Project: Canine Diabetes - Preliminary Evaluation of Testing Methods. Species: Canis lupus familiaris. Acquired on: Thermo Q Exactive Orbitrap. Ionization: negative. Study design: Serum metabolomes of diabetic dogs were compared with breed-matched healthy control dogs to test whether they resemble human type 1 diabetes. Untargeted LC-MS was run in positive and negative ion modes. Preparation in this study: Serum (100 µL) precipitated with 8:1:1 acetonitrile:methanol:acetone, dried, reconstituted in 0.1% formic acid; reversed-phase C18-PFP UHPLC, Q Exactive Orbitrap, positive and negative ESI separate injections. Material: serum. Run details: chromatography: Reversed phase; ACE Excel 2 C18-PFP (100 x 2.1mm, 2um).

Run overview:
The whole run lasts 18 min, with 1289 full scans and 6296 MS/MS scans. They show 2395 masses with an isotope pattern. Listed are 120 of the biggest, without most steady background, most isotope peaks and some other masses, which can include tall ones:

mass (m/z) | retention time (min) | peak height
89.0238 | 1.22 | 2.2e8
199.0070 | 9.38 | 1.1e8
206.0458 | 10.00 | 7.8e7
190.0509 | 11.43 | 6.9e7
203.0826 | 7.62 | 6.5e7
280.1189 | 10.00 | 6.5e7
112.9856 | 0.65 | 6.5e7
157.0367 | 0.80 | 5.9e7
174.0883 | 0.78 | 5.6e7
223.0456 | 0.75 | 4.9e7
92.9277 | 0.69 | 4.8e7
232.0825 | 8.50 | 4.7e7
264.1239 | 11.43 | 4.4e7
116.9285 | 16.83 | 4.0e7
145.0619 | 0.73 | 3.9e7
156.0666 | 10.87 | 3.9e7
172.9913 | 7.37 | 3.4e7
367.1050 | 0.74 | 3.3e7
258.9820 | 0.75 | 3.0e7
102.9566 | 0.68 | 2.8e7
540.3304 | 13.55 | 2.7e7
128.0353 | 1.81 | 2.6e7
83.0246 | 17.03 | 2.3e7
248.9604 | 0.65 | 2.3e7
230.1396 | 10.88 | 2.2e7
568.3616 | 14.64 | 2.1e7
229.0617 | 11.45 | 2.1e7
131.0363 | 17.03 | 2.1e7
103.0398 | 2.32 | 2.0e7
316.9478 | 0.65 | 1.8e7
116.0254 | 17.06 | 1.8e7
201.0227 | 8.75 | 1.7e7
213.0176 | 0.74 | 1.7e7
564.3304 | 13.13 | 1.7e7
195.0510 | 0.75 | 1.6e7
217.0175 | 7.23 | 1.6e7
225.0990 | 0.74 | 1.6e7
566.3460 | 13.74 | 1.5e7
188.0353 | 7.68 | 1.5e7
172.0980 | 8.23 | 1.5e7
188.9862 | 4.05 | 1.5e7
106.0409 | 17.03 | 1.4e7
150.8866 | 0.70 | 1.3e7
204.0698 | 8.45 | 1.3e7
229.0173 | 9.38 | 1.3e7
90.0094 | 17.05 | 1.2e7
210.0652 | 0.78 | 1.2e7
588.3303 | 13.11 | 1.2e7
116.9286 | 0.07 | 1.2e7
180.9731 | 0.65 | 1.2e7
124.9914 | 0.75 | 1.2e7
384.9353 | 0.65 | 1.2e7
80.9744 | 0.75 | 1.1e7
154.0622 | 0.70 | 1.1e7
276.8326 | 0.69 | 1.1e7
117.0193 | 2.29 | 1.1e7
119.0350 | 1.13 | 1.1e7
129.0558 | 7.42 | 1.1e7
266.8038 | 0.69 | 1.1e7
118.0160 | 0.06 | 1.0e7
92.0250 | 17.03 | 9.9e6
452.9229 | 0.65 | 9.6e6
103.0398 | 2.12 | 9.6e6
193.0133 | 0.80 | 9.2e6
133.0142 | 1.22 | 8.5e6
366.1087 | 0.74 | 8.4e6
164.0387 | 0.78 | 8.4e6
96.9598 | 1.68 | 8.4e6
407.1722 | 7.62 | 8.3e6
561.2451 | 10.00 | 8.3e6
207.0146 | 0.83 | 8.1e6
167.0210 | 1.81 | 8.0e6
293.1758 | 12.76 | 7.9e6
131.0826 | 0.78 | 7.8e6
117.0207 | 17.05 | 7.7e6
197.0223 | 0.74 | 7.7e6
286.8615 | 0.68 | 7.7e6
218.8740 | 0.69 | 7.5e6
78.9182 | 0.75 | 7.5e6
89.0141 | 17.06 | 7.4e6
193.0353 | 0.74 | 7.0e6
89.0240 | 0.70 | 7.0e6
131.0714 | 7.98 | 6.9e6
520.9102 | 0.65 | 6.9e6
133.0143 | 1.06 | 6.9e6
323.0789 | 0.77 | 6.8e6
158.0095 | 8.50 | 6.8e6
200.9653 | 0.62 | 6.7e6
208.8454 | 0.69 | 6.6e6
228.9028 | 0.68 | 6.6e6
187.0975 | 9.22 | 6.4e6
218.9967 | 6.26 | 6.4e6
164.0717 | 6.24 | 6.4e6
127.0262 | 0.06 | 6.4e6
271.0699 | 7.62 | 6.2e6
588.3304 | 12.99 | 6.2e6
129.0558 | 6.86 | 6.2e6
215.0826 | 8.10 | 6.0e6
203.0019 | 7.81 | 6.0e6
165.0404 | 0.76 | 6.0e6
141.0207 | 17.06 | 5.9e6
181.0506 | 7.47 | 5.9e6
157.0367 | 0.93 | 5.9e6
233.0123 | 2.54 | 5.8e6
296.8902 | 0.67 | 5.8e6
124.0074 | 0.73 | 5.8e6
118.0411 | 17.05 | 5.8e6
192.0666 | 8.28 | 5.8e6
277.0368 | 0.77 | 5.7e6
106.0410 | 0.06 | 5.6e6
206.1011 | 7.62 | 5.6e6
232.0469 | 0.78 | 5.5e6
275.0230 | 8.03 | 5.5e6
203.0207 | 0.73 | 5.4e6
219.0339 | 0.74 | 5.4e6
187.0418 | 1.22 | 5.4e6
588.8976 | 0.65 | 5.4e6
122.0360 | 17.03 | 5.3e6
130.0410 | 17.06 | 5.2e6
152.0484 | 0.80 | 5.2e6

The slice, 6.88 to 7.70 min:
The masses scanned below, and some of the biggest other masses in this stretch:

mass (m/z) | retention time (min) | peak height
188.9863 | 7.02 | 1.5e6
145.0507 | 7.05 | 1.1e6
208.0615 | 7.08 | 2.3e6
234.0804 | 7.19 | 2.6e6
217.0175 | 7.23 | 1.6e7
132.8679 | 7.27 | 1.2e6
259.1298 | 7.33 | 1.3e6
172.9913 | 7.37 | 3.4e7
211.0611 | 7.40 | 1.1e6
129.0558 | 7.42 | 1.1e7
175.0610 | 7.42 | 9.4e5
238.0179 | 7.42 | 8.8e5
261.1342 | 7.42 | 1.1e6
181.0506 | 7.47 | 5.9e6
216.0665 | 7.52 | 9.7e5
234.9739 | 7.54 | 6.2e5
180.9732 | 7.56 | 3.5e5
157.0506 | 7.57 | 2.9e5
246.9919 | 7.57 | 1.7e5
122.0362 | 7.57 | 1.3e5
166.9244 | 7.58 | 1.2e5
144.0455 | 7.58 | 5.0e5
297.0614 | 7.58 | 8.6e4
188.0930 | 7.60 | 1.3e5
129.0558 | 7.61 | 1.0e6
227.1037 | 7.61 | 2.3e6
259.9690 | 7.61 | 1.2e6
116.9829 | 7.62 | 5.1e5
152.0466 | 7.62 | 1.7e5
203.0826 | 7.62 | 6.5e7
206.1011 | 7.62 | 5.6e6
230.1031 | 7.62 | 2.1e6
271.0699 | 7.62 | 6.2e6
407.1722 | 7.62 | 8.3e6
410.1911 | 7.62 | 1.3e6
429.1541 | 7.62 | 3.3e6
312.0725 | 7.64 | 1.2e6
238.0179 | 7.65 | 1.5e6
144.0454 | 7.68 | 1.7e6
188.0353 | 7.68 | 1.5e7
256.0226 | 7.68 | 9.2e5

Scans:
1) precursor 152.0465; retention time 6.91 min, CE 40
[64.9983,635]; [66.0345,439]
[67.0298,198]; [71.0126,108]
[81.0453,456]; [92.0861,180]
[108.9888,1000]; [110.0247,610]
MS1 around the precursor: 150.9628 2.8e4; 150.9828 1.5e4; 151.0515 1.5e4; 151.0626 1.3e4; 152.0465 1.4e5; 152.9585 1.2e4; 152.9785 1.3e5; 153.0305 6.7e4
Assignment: Tentative composition C6H6N3O2-. Much of the strong signal is not assigned to this ion.

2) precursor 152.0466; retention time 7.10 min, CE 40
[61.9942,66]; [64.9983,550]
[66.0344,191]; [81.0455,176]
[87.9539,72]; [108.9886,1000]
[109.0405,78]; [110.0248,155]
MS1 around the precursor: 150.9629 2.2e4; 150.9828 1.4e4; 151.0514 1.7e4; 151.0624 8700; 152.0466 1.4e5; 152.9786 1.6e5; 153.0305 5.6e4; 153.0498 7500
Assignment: Tentative composition C6H6N3O2-. Much of the strong signal is not assigned to this ion.

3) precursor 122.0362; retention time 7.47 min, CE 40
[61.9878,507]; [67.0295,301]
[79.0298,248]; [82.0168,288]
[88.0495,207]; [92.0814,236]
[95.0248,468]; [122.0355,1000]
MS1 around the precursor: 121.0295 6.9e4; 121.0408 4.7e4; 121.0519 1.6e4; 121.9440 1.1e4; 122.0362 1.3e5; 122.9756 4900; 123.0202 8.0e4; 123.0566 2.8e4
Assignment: Neutral losses: HCN to 95.0248, HNCO to 79.0298. Tentative composition C5H4N3O-. A better scan would help confirm this.

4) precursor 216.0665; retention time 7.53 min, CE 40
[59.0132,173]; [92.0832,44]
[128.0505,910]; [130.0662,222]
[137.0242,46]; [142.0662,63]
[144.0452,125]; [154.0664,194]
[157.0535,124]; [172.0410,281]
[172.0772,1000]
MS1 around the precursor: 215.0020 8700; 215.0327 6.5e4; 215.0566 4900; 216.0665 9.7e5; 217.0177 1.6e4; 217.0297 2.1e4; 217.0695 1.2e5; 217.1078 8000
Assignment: Likely formula C12H11NO3 ([M-H]-, ion C12H10NO3-).
Possible structures for C12H11NO3 [M-H]- (probability): 4-(1H-indol-3-yl)-3-oxobutanoic acid, O=C(O)CC(=O)Cc1c[nH]c2ccccc12 (in silico): 0.05; 2'-methyl-1,2-dihydrospiro[indole-3,3'-oxolane]-2,5'-dione, CC1OC(=O)CC12C(=O)Nc1ccccc12: 0.04; 4-(1-hydroxyethyl)quinoline-2-carboxylic acid, CC(O)c1cc(C(=O)O)nc2ccccc12: 0.04; 3-hydroxy-3-quinolin-4-ylpropanoic acid, O=C(O)CC(O)c1ccnc2ccccc12: 0.03; none of these: 0.84

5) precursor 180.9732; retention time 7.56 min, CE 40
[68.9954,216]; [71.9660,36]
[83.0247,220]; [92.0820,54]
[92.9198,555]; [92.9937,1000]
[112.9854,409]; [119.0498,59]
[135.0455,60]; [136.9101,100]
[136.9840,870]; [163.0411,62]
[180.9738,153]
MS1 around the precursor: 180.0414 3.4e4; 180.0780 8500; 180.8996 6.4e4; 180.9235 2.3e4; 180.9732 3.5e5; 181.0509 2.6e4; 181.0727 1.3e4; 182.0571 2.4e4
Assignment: Reads as inorganic or metal-containing ion.

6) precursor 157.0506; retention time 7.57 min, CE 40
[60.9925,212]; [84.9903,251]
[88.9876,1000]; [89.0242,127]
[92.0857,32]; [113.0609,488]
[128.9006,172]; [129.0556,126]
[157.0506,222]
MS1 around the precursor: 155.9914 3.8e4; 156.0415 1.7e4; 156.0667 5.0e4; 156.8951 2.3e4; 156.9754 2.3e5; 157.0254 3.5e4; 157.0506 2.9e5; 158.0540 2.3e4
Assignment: Likely formula C7H10O4 ([M-H]-, ion C7H9O4-).

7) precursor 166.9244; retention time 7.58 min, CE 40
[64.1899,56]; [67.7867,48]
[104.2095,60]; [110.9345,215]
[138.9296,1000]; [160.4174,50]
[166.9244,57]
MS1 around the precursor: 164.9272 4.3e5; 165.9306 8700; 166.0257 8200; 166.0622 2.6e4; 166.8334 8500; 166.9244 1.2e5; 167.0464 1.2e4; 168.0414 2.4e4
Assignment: Reads as inorganic or metal-containing ion. A better scan would help confirm this.

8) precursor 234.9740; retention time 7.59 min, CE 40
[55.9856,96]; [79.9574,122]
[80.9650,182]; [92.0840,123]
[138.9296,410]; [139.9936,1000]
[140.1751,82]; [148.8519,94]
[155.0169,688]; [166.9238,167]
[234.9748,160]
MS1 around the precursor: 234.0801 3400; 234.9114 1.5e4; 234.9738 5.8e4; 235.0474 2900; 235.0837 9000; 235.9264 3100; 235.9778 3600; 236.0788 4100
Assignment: Likely formula C7H8O5S2 ([M-H]-, ion C7H7O5S2-). Class: Organic sulfuric acids and derivatives.

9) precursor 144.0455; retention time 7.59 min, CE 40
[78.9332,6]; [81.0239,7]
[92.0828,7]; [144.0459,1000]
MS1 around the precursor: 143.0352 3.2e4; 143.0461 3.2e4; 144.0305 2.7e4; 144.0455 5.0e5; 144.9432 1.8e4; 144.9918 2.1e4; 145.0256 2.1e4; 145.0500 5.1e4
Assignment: Tentative composition C9H6NO-.

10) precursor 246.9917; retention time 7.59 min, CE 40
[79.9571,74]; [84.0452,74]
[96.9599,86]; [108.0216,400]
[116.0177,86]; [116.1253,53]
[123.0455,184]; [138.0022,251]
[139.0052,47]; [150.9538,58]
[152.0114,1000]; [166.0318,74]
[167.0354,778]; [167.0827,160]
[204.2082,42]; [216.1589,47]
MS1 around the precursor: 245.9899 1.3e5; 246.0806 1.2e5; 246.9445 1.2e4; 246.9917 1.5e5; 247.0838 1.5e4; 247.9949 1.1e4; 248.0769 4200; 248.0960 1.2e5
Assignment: Likely formula C8H8O7S ([M-H]-, ion C8H7O7S-). Class: Benzene and substituted derivatives.
Possible structures for C8H8O7S [M-H]- (probability): vanillic acid sulfateacid lactone, COc1cc(C(=O)O)ccc1OS(=O)(=O)O: 0.19; 4-methoxy-3-(sulfooxy)benzoic acid, COc1ccc(C(=O)O)cc1OS(=O)(=O)O: 0.16; none of these: 0.65

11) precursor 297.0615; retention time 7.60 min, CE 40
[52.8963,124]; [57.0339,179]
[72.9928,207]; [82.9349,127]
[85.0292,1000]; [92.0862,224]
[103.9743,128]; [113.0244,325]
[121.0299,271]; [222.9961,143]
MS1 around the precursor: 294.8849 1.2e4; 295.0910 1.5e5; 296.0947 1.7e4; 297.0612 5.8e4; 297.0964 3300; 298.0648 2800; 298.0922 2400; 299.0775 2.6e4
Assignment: Neutral losses: C6H8O6 to 121.0299. Likely formula C13H14O8 ([M-H]-, ion C13H13O8-).
Possible structures for C13H14O8 [M-H]- (probability): Benzoyl glucuronide, O=C(OC1OC(C(=O)O)C(O)C(O)C1O)c1ccccc1: 0.42; O=Cc1ccc(OC2OC(C(=O)O)C(O)C(O)C2O)cc1 (in silico): 0.06; none of these: 0.52

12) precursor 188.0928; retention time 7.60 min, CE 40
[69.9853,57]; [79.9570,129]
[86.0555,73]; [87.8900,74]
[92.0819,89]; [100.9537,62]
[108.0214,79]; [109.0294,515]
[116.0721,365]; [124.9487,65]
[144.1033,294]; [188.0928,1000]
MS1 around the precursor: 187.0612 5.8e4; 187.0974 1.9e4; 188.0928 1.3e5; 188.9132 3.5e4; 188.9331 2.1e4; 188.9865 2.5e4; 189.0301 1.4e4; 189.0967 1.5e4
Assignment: Likely formula C8H15NO4 ([M-H]-, ion C8H14NO4-). Class: Carboxylic acids and derivatives.
Possible structures for C8H15NO4 [M-H]- (probability): 1-carboxyethylvaline, CC(NC(C(=O)O)C(C)C)C(=O)O: 0.07; N-Lactoyl-valine (N-Lac-Val), CC(O)C(=O)NC(C(=O)O)C(C)C: 0.05; none of these: 0.88

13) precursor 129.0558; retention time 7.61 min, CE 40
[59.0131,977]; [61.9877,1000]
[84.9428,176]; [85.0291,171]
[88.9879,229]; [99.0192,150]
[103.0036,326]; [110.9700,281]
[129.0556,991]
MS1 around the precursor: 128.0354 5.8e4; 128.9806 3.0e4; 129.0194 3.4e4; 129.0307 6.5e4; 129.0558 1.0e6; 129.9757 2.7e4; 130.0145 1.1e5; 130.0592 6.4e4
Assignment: Tentative composition C6H9O3-. Much of the strong signal is not assigned to this ion.

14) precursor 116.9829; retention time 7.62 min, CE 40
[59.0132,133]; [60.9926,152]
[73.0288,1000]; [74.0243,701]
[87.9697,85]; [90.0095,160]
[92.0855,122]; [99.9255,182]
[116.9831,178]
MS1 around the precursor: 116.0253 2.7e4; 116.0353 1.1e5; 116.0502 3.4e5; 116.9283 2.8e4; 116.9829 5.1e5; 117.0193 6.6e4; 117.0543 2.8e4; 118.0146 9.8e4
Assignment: Tentative composition C3HO5-. A better scan would help confirm this. Much of the strong signal is not assigned to this ion.

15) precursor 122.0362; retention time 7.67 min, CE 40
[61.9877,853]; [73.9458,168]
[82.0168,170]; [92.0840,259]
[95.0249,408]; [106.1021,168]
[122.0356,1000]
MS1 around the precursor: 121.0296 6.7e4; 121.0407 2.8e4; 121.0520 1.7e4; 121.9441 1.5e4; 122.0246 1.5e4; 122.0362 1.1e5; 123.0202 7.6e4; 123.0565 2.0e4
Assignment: Neutral losses: HCN to 95.0249. Tentative composition C5H4N3O-. May be an in-source fragment.

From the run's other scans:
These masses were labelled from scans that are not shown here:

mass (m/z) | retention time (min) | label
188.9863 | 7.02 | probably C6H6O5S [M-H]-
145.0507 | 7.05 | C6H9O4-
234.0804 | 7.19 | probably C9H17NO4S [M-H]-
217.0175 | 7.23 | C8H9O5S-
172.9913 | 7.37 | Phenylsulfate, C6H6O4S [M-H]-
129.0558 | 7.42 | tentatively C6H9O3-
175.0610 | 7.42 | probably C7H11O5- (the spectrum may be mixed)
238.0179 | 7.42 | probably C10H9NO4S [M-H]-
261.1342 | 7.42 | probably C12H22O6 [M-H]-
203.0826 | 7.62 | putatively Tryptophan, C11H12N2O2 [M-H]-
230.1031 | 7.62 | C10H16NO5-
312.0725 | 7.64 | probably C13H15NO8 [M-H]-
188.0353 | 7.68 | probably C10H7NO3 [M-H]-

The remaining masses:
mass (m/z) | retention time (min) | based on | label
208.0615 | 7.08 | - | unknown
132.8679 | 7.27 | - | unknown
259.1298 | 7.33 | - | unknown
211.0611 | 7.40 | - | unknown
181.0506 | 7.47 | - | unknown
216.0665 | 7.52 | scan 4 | probably C12H11NO3 [M-H]-
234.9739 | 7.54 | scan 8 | probably C7H8O5S2 [M-H]-
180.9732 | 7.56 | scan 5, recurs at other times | probably an inorganic or metal-containing ion (perhaps background, or a peak's tail)
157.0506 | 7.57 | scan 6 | probably C7H10O4 [M-H]-
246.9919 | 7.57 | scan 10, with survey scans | probably an isotope peak of 245.9899, and not the ion that its scan alone suggests
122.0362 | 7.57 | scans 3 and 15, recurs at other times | tentatively C5H4N3O- (perhaps background, or a peak's tail)
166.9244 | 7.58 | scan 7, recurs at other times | probably an inorganic or metal-containing ion (perhaps background, or a peak's tail)
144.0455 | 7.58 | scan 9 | tentatively C9H6NO-
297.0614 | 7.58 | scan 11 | probably C13H14O8 [M-H]-
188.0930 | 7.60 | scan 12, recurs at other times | probably C8H15NO4 [M-H]- (perhaps background, or a peak's tail)
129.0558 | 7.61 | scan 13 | tentatively C6H9O3- (the spectrum may be mixed)
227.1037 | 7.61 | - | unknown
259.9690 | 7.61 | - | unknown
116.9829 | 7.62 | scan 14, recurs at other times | tentatively C3HO5- (the spectrum may be mixed) (perhaps background, or a peak's tail)
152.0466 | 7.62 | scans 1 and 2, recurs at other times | tentatively C6H6N3O2- (the spectrum may be mixed) (perhaps background, or a peak's tail)
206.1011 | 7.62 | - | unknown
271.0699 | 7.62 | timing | probably [M-H+HCOONa]- of the molecule that gives 203.0826 (putatively Tryptophan)
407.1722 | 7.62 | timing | probably [2M-H]- of the molecule that gives 203.0826 (putatively Tryptophan)
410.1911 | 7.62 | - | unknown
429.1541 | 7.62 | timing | probably [2M+Na-2H]- of the molecule that gives 203.0826 (putatively Tryptophan)
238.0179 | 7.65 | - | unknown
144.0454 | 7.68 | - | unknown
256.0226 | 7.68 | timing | probably [M-H+HCOONa]- of the molecule that gives 188.0353 (C10H7NO3)

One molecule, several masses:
- At 7.62 min, 4 masses probably come from one molecule, putatively Tryptophan (C11H12N2O2): 203.0826 [M-H]-, 271.0699 [M-H+HCOONa]-, 407.1722 [2M-H]- and 429.1541 [2M+Na-2H]-.
- At 7.68 min, 2 masses probably come from one molecule, C10H7NO3: 188.0353 [M-H]- and 256.0226 [M-H+HCOONa]-.